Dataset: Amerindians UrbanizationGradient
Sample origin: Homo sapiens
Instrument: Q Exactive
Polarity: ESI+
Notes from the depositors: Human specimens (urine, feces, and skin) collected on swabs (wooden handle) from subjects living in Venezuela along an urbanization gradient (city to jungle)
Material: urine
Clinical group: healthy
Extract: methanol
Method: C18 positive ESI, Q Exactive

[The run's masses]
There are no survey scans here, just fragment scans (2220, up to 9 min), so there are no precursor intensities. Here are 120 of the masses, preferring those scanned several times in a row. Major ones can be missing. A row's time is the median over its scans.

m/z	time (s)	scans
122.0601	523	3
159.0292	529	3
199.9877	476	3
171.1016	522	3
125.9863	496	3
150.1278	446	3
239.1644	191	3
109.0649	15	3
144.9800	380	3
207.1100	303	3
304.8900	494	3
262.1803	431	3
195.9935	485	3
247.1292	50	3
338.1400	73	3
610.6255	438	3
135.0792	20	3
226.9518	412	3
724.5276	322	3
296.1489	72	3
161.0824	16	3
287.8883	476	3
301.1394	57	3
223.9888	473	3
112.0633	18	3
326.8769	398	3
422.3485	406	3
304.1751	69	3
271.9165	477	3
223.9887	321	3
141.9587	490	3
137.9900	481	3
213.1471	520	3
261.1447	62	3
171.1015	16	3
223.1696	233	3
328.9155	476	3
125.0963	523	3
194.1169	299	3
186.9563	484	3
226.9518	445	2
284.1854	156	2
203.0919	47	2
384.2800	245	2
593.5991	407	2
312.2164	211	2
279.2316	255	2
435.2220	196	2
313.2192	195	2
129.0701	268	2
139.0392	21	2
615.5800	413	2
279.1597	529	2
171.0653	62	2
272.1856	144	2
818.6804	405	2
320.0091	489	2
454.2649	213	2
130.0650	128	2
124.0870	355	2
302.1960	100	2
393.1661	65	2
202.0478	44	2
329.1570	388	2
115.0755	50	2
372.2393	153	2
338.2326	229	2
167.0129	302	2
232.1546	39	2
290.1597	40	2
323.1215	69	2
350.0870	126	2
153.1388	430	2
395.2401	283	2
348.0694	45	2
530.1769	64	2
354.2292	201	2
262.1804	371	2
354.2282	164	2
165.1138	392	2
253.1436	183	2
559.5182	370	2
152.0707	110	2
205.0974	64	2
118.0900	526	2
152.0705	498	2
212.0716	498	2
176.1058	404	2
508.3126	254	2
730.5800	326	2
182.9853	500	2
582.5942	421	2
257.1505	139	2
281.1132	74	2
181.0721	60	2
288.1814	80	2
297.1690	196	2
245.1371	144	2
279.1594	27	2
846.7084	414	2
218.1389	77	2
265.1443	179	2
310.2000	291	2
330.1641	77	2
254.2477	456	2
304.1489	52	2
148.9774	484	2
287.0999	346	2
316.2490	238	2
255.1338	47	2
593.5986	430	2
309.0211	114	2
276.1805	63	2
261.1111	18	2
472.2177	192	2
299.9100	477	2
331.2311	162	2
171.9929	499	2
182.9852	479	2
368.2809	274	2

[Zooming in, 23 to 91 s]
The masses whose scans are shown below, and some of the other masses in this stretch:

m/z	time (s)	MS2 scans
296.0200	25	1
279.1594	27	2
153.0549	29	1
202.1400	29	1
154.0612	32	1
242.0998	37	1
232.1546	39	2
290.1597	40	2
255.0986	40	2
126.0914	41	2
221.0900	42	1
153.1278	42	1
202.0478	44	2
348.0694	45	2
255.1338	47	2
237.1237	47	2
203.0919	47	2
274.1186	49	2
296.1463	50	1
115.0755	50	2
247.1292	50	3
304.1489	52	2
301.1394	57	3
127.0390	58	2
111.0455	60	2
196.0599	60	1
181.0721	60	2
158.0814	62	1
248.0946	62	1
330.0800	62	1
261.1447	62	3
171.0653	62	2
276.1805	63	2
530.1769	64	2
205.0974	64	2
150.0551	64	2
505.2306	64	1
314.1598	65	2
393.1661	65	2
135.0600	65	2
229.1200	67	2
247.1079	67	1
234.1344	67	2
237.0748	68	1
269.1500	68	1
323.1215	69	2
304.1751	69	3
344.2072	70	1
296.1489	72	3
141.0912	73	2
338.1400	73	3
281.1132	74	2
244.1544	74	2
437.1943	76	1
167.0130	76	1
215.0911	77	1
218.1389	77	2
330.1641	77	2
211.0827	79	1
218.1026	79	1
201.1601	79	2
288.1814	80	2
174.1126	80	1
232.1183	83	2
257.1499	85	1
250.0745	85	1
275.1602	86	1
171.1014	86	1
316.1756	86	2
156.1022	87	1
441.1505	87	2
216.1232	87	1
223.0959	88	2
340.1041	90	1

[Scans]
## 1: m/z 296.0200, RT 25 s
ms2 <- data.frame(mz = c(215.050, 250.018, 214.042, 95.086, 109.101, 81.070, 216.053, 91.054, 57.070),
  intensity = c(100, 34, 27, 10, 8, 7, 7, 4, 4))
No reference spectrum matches. No confident formula. By mass alone: 95.086 C7H11+, 81.070 C6H9+.

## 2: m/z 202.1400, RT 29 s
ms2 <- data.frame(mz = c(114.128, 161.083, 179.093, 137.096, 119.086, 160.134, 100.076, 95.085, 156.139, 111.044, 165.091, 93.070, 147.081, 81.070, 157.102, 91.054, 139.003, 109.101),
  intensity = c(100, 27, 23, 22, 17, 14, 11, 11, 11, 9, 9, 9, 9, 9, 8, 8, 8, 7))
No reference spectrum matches. No confident formula.

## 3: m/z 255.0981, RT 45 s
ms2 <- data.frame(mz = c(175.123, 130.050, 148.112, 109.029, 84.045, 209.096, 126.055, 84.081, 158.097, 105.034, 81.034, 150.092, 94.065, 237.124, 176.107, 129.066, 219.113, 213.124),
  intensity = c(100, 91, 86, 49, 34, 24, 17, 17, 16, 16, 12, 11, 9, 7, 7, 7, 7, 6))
The ion is C11H15N2O5+. Confidence 0.90. Class: Carboxylic acids and derivatives. This scan alone may not settle the call.
Fragment ions:
  150.092 = C9H12NO+
  148.112 = C10H14N+
  130.050 = C5H8NO3+
  129.066 = C5H9N2O2+
  126.055 = C6H8NO2+
  109.029 = C6H5O2+
  105.034 = C7H5O+
  94.065 = C6H8N+
  84.081 = C5H10N+
  84.045 = C4H6NO+
  81.034 = C5H5O+

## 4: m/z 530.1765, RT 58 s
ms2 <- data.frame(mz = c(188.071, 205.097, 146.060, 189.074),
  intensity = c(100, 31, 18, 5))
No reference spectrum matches. Ranked ion formulas (unconfirmed): C25H28N3O10+ 0.11.

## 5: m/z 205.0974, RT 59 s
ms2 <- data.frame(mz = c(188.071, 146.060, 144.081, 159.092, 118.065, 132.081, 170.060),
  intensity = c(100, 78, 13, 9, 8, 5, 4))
Tryptophan, C11H12N2O2, [M+H]+, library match (level 2). SMILES NC(Cc1c[nH]c2ccccc12)C(=O)O Alternative with the same formula: O=C(O)CNCc1c[nH]c2ccccc12. Belongs to Organoheterocyclic compounds > Indoles and derivatives.
Fragment ions:
  188.071 = C11H10NO2+ loss of NH3
  170.060 = C11H8NO+ loss of H2O + NH3
  159.092 = C10H11N2+ loss of CH2O2
  146.060 = C9H8NO+ loss of C2H5NO
  144.081 = C10H10N+ loss of CH3NO2
  132.081 = C9H10N+ loss of C2H3NO2
  118.065 = C8H8N+ loss of C3H5NO2

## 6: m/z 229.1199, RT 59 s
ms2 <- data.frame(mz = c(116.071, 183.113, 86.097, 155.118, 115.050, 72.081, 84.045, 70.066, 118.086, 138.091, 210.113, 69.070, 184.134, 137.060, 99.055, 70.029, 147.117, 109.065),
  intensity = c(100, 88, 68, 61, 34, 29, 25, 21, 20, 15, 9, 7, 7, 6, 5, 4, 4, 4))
Likely formula C10H16N2O4 ([M+H]+, ion C10H17N2O4+). Confidence 0.94. Class: Carboxylic acids and derivatives.
Fragment ions:
  183.113 = C9H15N2O2+ loss of CH2O2
  155.118 = C8H15N2O+ loss of C2H2O3
  138.091 = C8H12NO+ loss of C2H5NO3
  137.060 = C8H9O2+ loss of C2H8N2O2
  118.086 = C5H12NO2+
  116.071 = C5H10NO2+
  115.050 = C4H7N2O2+
  109.065 = C7H9O+
  99.055 = C4H7N2O+
  86.097 = C5H12N+
  84.045 = C4H6NO+
  72.081 = C4H10N+
  70.066 = C4H8N+
  70.029 = C3H4NO+
  69.070 = C5H9+

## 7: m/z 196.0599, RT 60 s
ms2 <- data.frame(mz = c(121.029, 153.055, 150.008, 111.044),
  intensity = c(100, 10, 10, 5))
The ion is C9H10NO4+. Confidence 1.00.
Fragment ions:
  153.055 = C8H9O3+ loss of HNCO
  121.029 = C7H5O2+ loss of C2H5NO2
  111.044 = C6H7O2+ loss of C3H3NO2

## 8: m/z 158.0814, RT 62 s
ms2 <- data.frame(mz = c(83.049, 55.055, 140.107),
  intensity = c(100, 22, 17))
The ion is C7H12NO3+. Confidence 1.00.
Fragment ions:
  83.049 = C5H7O+ loss of C2H5NO2
  55.055 = C4H7+

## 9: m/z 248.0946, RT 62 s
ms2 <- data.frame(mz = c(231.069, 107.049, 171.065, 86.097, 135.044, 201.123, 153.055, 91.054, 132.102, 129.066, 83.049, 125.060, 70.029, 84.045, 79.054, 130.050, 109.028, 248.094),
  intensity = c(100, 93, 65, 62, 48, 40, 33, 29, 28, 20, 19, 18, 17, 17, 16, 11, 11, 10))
The ion is C10H18NO4S+. Confidence 0.97.
Fragment ions:
  248.094 = C10H18NO4S+ (precursor)
  231.069 = C10H15O4S+ loss of NH3
  171.065 = C8H11O4+ loss of C2H7NS
  153.055 = C8H9O3+
  135.044 = C8H7O2+
  125.060 = C7H9O2+
  109.028 = C6H5O2+
  107.049 = C7H7O+
  91.054 = C7H7+
  83.049 = C5H7O+
  79.054 = C6H7+

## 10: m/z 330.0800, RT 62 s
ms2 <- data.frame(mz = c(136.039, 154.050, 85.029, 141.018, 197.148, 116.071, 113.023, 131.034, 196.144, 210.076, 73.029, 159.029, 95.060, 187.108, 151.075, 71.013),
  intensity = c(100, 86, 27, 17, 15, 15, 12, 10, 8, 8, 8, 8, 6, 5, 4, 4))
Likely formula C13H15NO9 ([M+H]+, ion C13H16NO9+). Confidence 0.95.
Fragment ions:
  210.076 = C10H12NO4+
  159.029 = C6H7O5+
  154.050 = C7H8NO3+
  151.075 = C9H11O2+
  141.018 = C6H5O4+
  136.039 = C7H6NO2+
  131.034 = C5H7O4+
  116.071 = C5H10NO2+
  113.023 = C5H5O3+
  85.029 = C4H5O2+
  73.029 = C3H5O2+
  71.013 = C3H3O2+

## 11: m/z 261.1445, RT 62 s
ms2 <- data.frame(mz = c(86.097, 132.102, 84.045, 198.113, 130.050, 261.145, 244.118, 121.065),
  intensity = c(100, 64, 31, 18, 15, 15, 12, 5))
gamma-Glutamylleucine, C11H20N2O5, [M+H]+, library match (level 2). SMILES CC(C)CC(NC(=O)CCC(N)C(=O)O)C(=O)O A positional isomer or stereoisomer could give the same spectrum.
Fragment ions:
  261.145 = C11H21N2O5+ (precursor)
  244.118 = C11H18NO5+ loss of NH3
  198.113 = C10H16NO3+ loss of CH5NO2
  132.102 = C6H14NO2+
  130.050 = C5H8NO3+
  86.097 = C5H12N+
  84.045 = C4H6NO+

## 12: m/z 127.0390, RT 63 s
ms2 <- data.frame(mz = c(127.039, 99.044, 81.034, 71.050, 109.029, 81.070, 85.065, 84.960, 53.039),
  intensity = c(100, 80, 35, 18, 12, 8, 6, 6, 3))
The ion is C6H7O3+. Confidence 1.00.
Fragment ions:
  127.039 = C6H7O3+ (precursor)
  109.029 = C6H5O2+ loss of H2O
  99.044 = C5H7O2+ loss of CO
  81.034 = C5H5O+ loss of CH2O2
  71.050 = C4H7O+ loss of C2O2
  53.039 = C4H5+ loss of C2H2O3

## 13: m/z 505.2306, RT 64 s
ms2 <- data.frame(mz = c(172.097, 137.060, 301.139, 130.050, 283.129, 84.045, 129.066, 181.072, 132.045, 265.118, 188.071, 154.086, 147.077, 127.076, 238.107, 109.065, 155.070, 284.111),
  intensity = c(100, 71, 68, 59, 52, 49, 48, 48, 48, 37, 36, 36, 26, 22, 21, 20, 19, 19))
Likely formula C24H32N4O8 ([M+H]+, ion C24H33N4O8+). Confidence 0.96. Class: Carboxylic acids and derivatives.
Fragment ions:
  301.139 = C13H21N2O6+
  284.111 = C11H16N4O5+•
  283.129 = C13H19N2O5+
  265.118 = C13H17N2O4+
  238.107 = C12H16NO4+
  188.071 = C11H10NO2+
  181.072 = C7H9N4O2+
  172.097 = C8H14NO3+
  155.070 = C8H11O3+
  154.086 = C8H12NO2+
  147.077 = C5H11N2O3+
  137.060 = C8H9O2+
  132.045 = C8H6NO+
  130.050 = C5H8NO3+
  129.066 = C5H9N2O2+
  127.076 = C7H11O2+
  109.065 = C7H9O+
  84.045 = C4H6NO+

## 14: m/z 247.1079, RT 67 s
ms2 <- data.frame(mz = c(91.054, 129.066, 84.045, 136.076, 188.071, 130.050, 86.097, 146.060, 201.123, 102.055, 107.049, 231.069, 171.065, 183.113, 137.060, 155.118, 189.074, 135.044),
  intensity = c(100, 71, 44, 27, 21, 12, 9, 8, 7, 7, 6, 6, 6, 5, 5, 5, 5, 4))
Tentative: Antineoplaston A10 (C13H14N2O3, [M+H]+), O=C1CCC(NC(=O)Cc2ccccc2)C(=O)N1, or a close isomer. Belongs to Organic acids and derivatives > Carboxylic acids and derivatives.
Fragment ions:
  136.076 = C8H10NO+
  129.066 = C5H9N2O2+
  91.054 = C7H7+
  84.045 = C4H6NO+

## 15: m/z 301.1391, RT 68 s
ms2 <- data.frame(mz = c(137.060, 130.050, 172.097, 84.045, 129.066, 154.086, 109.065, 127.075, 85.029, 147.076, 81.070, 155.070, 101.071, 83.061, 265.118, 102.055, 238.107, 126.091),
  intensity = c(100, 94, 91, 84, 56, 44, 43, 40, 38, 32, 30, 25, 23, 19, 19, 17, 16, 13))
The ion is C13H21N2O6+. Confidence 1.00.
Fragment ions:
  265.118 = C13H17N2O4+ loss of 2 H2O
  238.107 = C12H16NO4+ loss of CH5NO2
  172.097 = C8H14NO3+
  155.070 = C8H11O3+
  154.086 = C8H12NO2+
  147.076 = C5H11N2O3+
  137.060 = C8H9O2+
  130.050 = C5H8NO3+
  129.066 = C5H9N2O2+
  127.075 = C7H11O2+
  126.091 = C7H12NO+
  109.065 = C7H9O+
  102.055 = C4H8NO2+
  101.071 = C4H9N2O+
  85.029 = C4H5O2+
  84.045 = C4H6NO+
  83.061 = C4H7N2+
  81.070 = C6H9+

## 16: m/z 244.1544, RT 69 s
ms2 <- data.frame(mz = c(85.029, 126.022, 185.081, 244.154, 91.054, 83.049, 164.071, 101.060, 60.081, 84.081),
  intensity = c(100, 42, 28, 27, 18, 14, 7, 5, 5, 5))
Level 3: CAR 5:1 | C12H21NO4 | [M+H]+. The chain is known only by its carbons and double bonds.
Fragment ions:
  244.154 = C12H22NO4+ (precursor)
  185.081 = C9H13O4+ loss of C3H9N
  164.071 = C9H10NO2+
  101.060 = C5H9O2+
  91.054 = C7H7+
  85.029 = C4H5O2+
  84.081 = C5H10N+
  83.049 = C5H7O+
  60.081 = C3H10N+

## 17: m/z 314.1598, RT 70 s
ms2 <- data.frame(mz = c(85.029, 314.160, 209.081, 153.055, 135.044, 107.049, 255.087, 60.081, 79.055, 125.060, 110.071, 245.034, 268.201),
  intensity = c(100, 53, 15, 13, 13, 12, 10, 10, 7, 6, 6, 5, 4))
The ion is C15H24NO6+. Confidence 1.00. Class: Fatty Acyls.
Fragment ions:
  314.160 = C15H24NO6+ (precursor)
  255.087 = C12H15O6+ loss of C3H9N
  209.081 = C11H13O4+
  153.055 = C8H9O3+
  135.044 = C8H7O2+
  125.060 = C7H9O2+
  107.049 = C7H7O+
  85.029 = C4H5O2+
  79.055 = C6H7+
  60.081 = C3H10N+

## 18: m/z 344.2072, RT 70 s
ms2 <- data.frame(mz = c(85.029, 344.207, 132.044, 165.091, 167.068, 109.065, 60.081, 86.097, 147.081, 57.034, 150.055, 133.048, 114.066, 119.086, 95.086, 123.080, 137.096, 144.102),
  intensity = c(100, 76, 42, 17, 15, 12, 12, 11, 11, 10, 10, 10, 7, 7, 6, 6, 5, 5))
Level 3: CAR 10:2;O2 | C17H29NO6 | [M+H]+.
Fragment ions:
  344.207 = C17H30NO6+ (precursor)
  165.091 = C10H13O2+
  150.055 = C8H8NO2+
  147.081 = C10H11O+
  144.102 = C7H14NO2+
  137.096 = C9H13O+
  132.044 = C8H6NO+
  123.080 = C8H11O+
  119.086 = C9H11+
  109.065 = C7H9O+
  95.086 = C7H11+
  86.097 = C5H12N+
  85.029 = C4H5O2+
  60.081 = C3H10N+
  57.034 = C3H5O+

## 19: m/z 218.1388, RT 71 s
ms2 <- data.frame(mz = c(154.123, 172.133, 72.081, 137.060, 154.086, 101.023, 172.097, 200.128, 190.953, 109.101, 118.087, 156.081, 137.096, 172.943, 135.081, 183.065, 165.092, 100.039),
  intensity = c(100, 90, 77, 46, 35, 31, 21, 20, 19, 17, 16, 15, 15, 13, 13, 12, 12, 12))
The ion is C10H20NO4+. Confidence 1.00. Class: Carboxylic acids and derivatives.
Fragment ions:
  200.128 = C10H18NO3+ loss of H2O
  172.133 = C9H18NO2+ loss of CH2O2
  172.097 = C8H14NO3+ loss of C2H6O
  165.092 = C10H13O2+ loss of 2 H2O + NH3
  154.123 = C9H16NO+ loss of CH2O2 + H2O
  154.086 = C8H12NO2+
  137.096 = C9H13O+
  137.060 = C8H9O2+
  135.081 = C9H11O+
  118.087 = C5H12NO2+
  109.101 = C8H13+
  101.023 = C4H5O3+
  100.039 = C4H6NO2+
  72.081 = C4H10N+

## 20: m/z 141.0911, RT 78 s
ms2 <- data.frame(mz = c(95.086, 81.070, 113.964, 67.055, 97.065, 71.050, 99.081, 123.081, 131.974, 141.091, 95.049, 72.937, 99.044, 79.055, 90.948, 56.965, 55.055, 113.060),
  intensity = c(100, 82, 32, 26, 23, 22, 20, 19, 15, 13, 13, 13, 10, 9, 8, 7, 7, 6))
The ion is C8H13O2+. Confidence 1.00.
Fragment ions:
  141.091 = C8H13O2+ (precursor)
  123.081 = C8H11O+ loss of H2O
  113.060 = C6H9O2+ loss of C2H4
  99.081 = C6H11O+ loss of C2H2O
  99.044 = C5H7O2+ loss of C3H6
  97.065 = C6H9O+ loss of C2H4O
  95.086 = C7H11+ loss of CH2O2
  95.049 = C6H7O+ loss of C2H6O
  81.070 = C6H9+ loss of C2H4O2
  79.055 = C6H7+ loss of C2H6O2
  71.050 = C4H7O+ loss of C4H6O
  67.055 = C5H7+ loss of C3H6O2
  55.055 = C4H7+ loss of C4H6O2

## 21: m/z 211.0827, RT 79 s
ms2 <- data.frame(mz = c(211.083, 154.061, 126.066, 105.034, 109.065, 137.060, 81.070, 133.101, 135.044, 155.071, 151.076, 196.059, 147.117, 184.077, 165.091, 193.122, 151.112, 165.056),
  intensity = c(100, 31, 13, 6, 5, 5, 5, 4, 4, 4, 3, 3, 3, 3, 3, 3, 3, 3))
The ion is C8H11N4O3+. Confidence 1.00.
Fragment ions:
  211.083 = C8H11N4O3+ (precursor)
  196.059 = C7H8N4O3+•
  154.061 = C6H8N3O2+ loss of C2H3NO
  126.066 = C5H8N3O+ loss of C3H3NO2
  81.070 = C6H9+

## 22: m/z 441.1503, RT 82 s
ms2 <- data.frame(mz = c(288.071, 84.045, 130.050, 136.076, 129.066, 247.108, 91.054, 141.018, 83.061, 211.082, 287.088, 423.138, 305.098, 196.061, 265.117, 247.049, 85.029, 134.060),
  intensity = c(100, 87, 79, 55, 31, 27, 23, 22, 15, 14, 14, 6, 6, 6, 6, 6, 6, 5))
Likely formula C19H24N2O10 ([M+H]+, ion C19H25N2O10+). Confidence 0.98. Class: Carboxylic acids and derivatives.
Fragment ions:
  305.098 = C11H17N2O8+
  288.071 = C11H14NO8+
  287.088 = C11H15N2O7+
  247.108 = C13H15N2O3+
  211.082 = C7H15O7+
  196.061 = C9H10NO4+
  141.018 = C6H5O4+
  136.076 = C8H10NO+
  134.060 = C8H8NO+
  130.050 = C5H8NO3+
  129.066 = C5H9N2O2+
  91.054 = C7H7+
  85.029 = C4H5O2+
  84.045 = C4H6NO+
  83.061 = C4H7N2+
Chance of each structure for C19H24N2O10 [M+H]+:
  NC(=O)CCC(NC(=O)Cc1ccccc1)C(=O)OC1OC(C(=O)O)C(O)C(O)C1O (in silico): 0.13
  other: 0.87

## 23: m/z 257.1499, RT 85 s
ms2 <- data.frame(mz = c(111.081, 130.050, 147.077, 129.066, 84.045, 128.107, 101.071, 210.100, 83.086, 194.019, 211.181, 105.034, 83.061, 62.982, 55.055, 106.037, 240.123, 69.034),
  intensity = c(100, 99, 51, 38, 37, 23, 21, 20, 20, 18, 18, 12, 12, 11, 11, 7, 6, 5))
The ion is C12H21N2O4+. Confidence 1.00.
Fragment ions:
  240.123 = C12H18NO4+ loss of NH3
  210.100 = C10H14N2O3+•
  147.077 = C5H11N2O3+
  130.050 = C5H8NO3+
  129.066 = C5H9N2O2+
  128.107 = C7H14NO+
  111.081 = C7H11O+
  105.034 = C7H5O+
  101.071 = C4H9N2O+
  84.045 = C4H6NO+
  83.086 = C6H11+
  83.061 = C4H7N2+
  69.034 = C4H5O+
  55.055 = C4H7+

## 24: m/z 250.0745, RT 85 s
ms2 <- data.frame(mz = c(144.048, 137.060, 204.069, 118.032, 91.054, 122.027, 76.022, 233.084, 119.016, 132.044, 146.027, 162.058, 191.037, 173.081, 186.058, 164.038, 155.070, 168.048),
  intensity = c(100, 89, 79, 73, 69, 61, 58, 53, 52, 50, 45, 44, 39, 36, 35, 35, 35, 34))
Likely formula C9H15NO5S ([M+H]+, ion C9H16NO5S+). Confidence 0.98. Class: Carboxylic acids and derivatives.
Fragment ions:
  204.069 = C8H14NO3S+ loss of CH2O2
  191.037 = C7H11O4S+ loss of C2H5NO
  186.058 = C8H12NO2S+ loss of CH2O2 + H2O
  173.081 = C8H13O4+ loss of CH3NOS
  168.048 = C8H10NOS+
  164.038 = C5H10NO3S+ loss of C4H6O2
  162.058 = C6H12NO2S+ loss of C3H4O3
  155.070 = C8H11O3+ loss of CH5NO2S
  146.027 = C5H8NO2S+
  144.048 = C6H10NOS+
  137.060 = C8H9O2+
  132.044 = C8H6NO+
  122.027 = C3H8NO2S+
  119.016 = C4H7O2S+
  118.032 = C4H8NOS+
  91.054 = C7H7+
  76.022 = C2H6NS+
Chance of each structure for C9H15NO5S [M+H]+:
  3-[(2R)-2-acetamido-2-carboxyethyl]sulfanylbutanoic acid, CC(=O)NC(CSC(C)CC(=O)O)C(=O)O: 0.35
  CC(=O)NC(CSCC(C)C(=O)O)C(=O)O: 0.11
  other: 0.54

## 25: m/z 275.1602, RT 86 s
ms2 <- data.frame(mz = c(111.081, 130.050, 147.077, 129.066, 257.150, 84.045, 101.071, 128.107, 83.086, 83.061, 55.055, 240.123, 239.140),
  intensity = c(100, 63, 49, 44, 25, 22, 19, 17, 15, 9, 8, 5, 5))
Likely formula C12H22N2O5 ([M+H]+, ion C12H23N2O5+). Confidence 0.99. Class: Carboxylic acids and derivatives.
Fragment ions:
  257.150 = C12H21N2O4+ loss of H2O
  240.123 = C12H18NO4+ loss of H2O + NH3
  239.140 = C12H19N2O3+ loss of 2 H2O
  147.077 = C5H11N2O3+
  130.050 = C5H8NO3+
  129.066 = C5H9N2O2+
  128.107 = C7H14NO+
  111.081 = C7H11O+
  101.071 = C4H9N2O+
  84.045 = C4H6NO+
  83.086 = C6H11+
  83.061 = C4H7N2+
  55.055 = C4H7+

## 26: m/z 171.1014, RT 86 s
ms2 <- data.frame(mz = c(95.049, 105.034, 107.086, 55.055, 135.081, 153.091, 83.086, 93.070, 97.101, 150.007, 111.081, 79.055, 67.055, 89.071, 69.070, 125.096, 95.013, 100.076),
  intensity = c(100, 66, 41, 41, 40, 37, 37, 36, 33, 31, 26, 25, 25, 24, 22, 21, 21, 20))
The ion is C9H15O3+. Confidence 0.92.
Fragment ions:
  153.091 = C9H13O2+ loss of H2O
  135.081 = C9H11O+ loss of 2 H2O
  125.096 = C8H13O+ loss of CH2O2
  111.081 = C7H11O+ loss of C2H4O2
  107.086 = C8H11+ loss of CH2O2 + H2O
  105.034 = C7H5O+
  97.101 = C7H13+ loss of C2H2O3
  95.049 = C6H7O+ loss of C3H8O2
  93.070 = C7H9+ loss of C2H6O3
  83.086 = C6H11+ loss of C3H4O3
  79.055 = C6H7+ loss of C3H8O3
  69.070 = C5H9+
  67.055 = C5H7+
  55.055 = C4H7+

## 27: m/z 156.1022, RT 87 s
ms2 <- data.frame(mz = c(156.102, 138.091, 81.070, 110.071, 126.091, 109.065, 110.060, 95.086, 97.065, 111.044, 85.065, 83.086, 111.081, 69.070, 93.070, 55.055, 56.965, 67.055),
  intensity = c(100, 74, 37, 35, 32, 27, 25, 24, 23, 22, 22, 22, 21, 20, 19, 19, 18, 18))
The ion is C8H14NO2+. Confidence 0.99.
Fragment ions:
  156.102 = C8H14NO2+ (precursor)
  138.091 = C8H12NO+ loss of H2O
  126.091 = C7H12NO+ loss of CH2O
  111.081 = C7H11O+ loss of CH3NO
  111.044 = C6H7O2+ loss of C2H7N
  110.060 = C6H8NO+ loss of C2H6O
  109.065 = C7H9O+ loss of CH5NO
  97.065 = C6H9O+ loss of C2H5NO
  95.086 = C7H11+ loss of CH3NO2
  93.070 = C7H9+ loss of CH5NO2
  85.065 = C5H9O+ loss of C3H5NO
  83.086 = C6H11+ loss of C2H3NO2
  81.070 = C6H9+ loss of C2H5NO2
  69.070 = C5H9+ loss of C3H5NO2
  67.055 = C5H7+ loss of C3H7NO2
  55.055 = C4H7+

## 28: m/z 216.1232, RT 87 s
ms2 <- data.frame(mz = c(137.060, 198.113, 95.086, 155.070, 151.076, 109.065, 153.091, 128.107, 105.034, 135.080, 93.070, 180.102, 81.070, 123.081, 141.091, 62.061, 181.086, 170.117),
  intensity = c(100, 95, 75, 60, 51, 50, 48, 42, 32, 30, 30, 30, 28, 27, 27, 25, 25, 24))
The ion is C10H18NO4+. Confidence 1.00. Class: Carboxylic acids and derivatives.
Fragment ions:
  198.113 = C10H16NO3+ loss of H2O
  181.086 = C10H13O3+ loss of H2O + NH3
  180.102 = C10H14NO2+ loss of 2 H2O
  170.117 = C9H16NO2+ loss of CH2O2
  155.070 = C8H11O3+ loss of C2H7NO
  153.091 = C9H13O2+ loss of CH5NO2
  151.076 = C9H11O2+
  141.091 = C8H13O2+ loss of C2H5NO2
  137.060 = C8H9O2+
  135.080 = C9H11O+
  128.107 = C7H14NO+ loss of C3H4O3
  123.081 = C8H11O+ loss of C2H7NO3
  109.065 = C7H9O+
  105.034 = C7H5O+
  95.086 = C7H11+
  93.070 = C7H9+
  81.070 = C6H9+
  62.061 = C2H8NO+

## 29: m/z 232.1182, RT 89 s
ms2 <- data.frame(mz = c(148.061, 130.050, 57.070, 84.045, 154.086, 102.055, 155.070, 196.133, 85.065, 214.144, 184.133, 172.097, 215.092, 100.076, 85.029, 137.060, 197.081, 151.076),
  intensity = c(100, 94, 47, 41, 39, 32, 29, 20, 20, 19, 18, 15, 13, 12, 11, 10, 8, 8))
Likely formula C10H17NO5 ([M+H]+, ion C10H18NO5+). Confidence 0.97. Class: Carboxylic acids and derivatives.
Fragment ions:
  215.092 = C10H15O5+ loss of NH3
  197.081 = C10H13O4+ loss of H2O + NH3
  172.097 = C8H14NO3+ loss of C2H4O2
  155.070 = C8H11O3+ loss of C2H7NO2
  154.086 = C8H12NO2+ loss of C2H6O3
  151.076 = C9H11O2+
  148.061 = C5H10NO4+ loss of C5H8O
  137.060 = C8H9O2+
  130.050 = C5H8NO3+
  102.055 = C4H8NO2+
  100.076 = C5H10NO+
  85.065 = C5H9O+
  85.029 = C4H5O2+
  84.045 = C4H6NO+
  57.070 = C4H9+
Chance of each structure for C10H17NO5 [M+H]+:
  CC(C)CC(=O)NC(CCC(=O)O)C(=O)O: 0.18
  2-(2-methylbutanoylamino)pentanedioic acid, CCC(C)C(=O)NC(CCC(=O)O)C(=O)O: 0.10
  other: 0.72

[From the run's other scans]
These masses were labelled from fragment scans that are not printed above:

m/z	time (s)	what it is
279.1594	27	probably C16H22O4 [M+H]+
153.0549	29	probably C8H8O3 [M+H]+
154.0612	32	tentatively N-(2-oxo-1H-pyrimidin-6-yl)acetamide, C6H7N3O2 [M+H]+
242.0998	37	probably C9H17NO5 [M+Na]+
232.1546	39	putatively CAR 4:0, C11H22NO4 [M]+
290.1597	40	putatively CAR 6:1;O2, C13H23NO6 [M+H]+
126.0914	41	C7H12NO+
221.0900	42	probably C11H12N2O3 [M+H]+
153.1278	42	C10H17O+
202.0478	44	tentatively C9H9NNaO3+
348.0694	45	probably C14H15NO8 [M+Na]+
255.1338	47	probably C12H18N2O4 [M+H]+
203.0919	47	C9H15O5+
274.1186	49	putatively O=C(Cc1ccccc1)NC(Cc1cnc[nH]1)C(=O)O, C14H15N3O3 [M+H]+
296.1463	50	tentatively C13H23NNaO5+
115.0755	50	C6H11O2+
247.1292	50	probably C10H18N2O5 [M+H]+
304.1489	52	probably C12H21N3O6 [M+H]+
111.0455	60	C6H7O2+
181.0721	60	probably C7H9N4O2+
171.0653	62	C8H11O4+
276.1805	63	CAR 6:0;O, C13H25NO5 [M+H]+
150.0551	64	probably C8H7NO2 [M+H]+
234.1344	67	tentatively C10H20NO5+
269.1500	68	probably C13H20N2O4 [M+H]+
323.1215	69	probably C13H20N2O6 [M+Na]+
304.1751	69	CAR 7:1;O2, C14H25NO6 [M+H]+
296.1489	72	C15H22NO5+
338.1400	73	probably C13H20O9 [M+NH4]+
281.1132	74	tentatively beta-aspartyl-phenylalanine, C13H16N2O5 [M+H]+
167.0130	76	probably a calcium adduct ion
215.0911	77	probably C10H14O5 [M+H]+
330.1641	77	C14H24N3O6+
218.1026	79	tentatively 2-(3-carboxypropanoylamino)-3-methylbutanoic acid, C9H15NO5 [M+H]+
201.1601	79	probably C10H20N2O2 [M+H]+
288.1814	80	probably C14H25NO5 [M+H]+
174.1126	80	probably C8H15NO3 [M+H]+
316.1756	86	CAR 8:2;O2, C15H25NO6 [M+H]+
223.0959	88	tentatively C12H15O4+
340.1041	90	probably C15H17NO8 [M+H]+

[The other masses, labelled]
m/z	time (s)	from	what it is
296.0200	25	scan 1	unknown
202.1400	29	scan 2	unknown
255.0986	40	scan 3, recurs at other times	probably C11H15N2O5+ (perhaps background, or a peak's tail)
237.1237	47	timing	probably [M+H-H2O]+ of the molecule that gives 255.1338 (C12H18N2O4)
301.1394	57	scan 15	C13H21N2O6+
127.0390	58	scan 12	C6H7O3+
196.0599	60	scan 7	C9H10NO4+
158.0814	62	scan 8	C7H12NO3+
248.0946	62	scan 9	C10H18NO4S+
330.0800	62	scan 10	probably C13H15NO9 [M+H]+
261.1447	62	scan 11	putatively gamma-Glutamylleucine or an isomer, C11H20N2O5 [M+H]+
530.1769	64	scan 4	unknown
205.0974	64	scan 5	putatively Tryptophan or an isomer, C11H12N2O2 [M+H]+
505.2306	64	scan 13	probably C24H32N4O8 [M+H]+
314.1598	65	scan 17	C15H24NO6+
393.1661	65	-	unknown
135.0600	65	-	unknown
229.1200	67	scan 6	probably C10H16N2O4 [M+H]+
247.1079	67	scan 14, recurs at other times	tentatively Antineoplaston A10 or an isomer, C13H14N2O3 [M+H]+ (perhaps background, or a peak's tail)
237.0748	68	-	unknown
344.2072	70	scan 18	CAR 10:2;O2, C17H29NO6 [M+H]+
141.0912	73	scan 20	C8H13O2+
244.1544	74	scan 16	CAR 5:1, C12H21NO4 [M+H]+
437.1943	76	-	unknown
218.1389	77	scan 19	C10H20NO4+
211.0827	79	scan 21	C8H11N4O3+
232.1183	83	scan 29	probably C10H17NO5 [M+H]+
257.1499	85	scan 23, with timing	probably [M+H-H2O]+ of the molecule that gives 275.1602 (C12H22N2O5)
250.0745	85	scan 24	probably C9H15NO5S [M+H]+
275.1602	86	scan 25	probably C12H22N2O5 [M+H]+
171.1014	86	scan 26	C9H15O3+
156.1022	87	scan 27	C8H14NO2+
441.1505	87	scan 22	probably C19H24N2O10 [M+H]+
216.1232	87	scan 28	C10H18NO4+

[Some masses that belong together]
- At 47 s, 2 masses probably come from one molecule, C12H18N2O4: 255.1338 [M+H]+ and 237.1237 [M+H-H2O]+.
- At 86 s, 2 masses probably come from one molecule, C12H22N2O5: 275.1602 [M+H]+ and 257.1499 [M+H-H2O]+.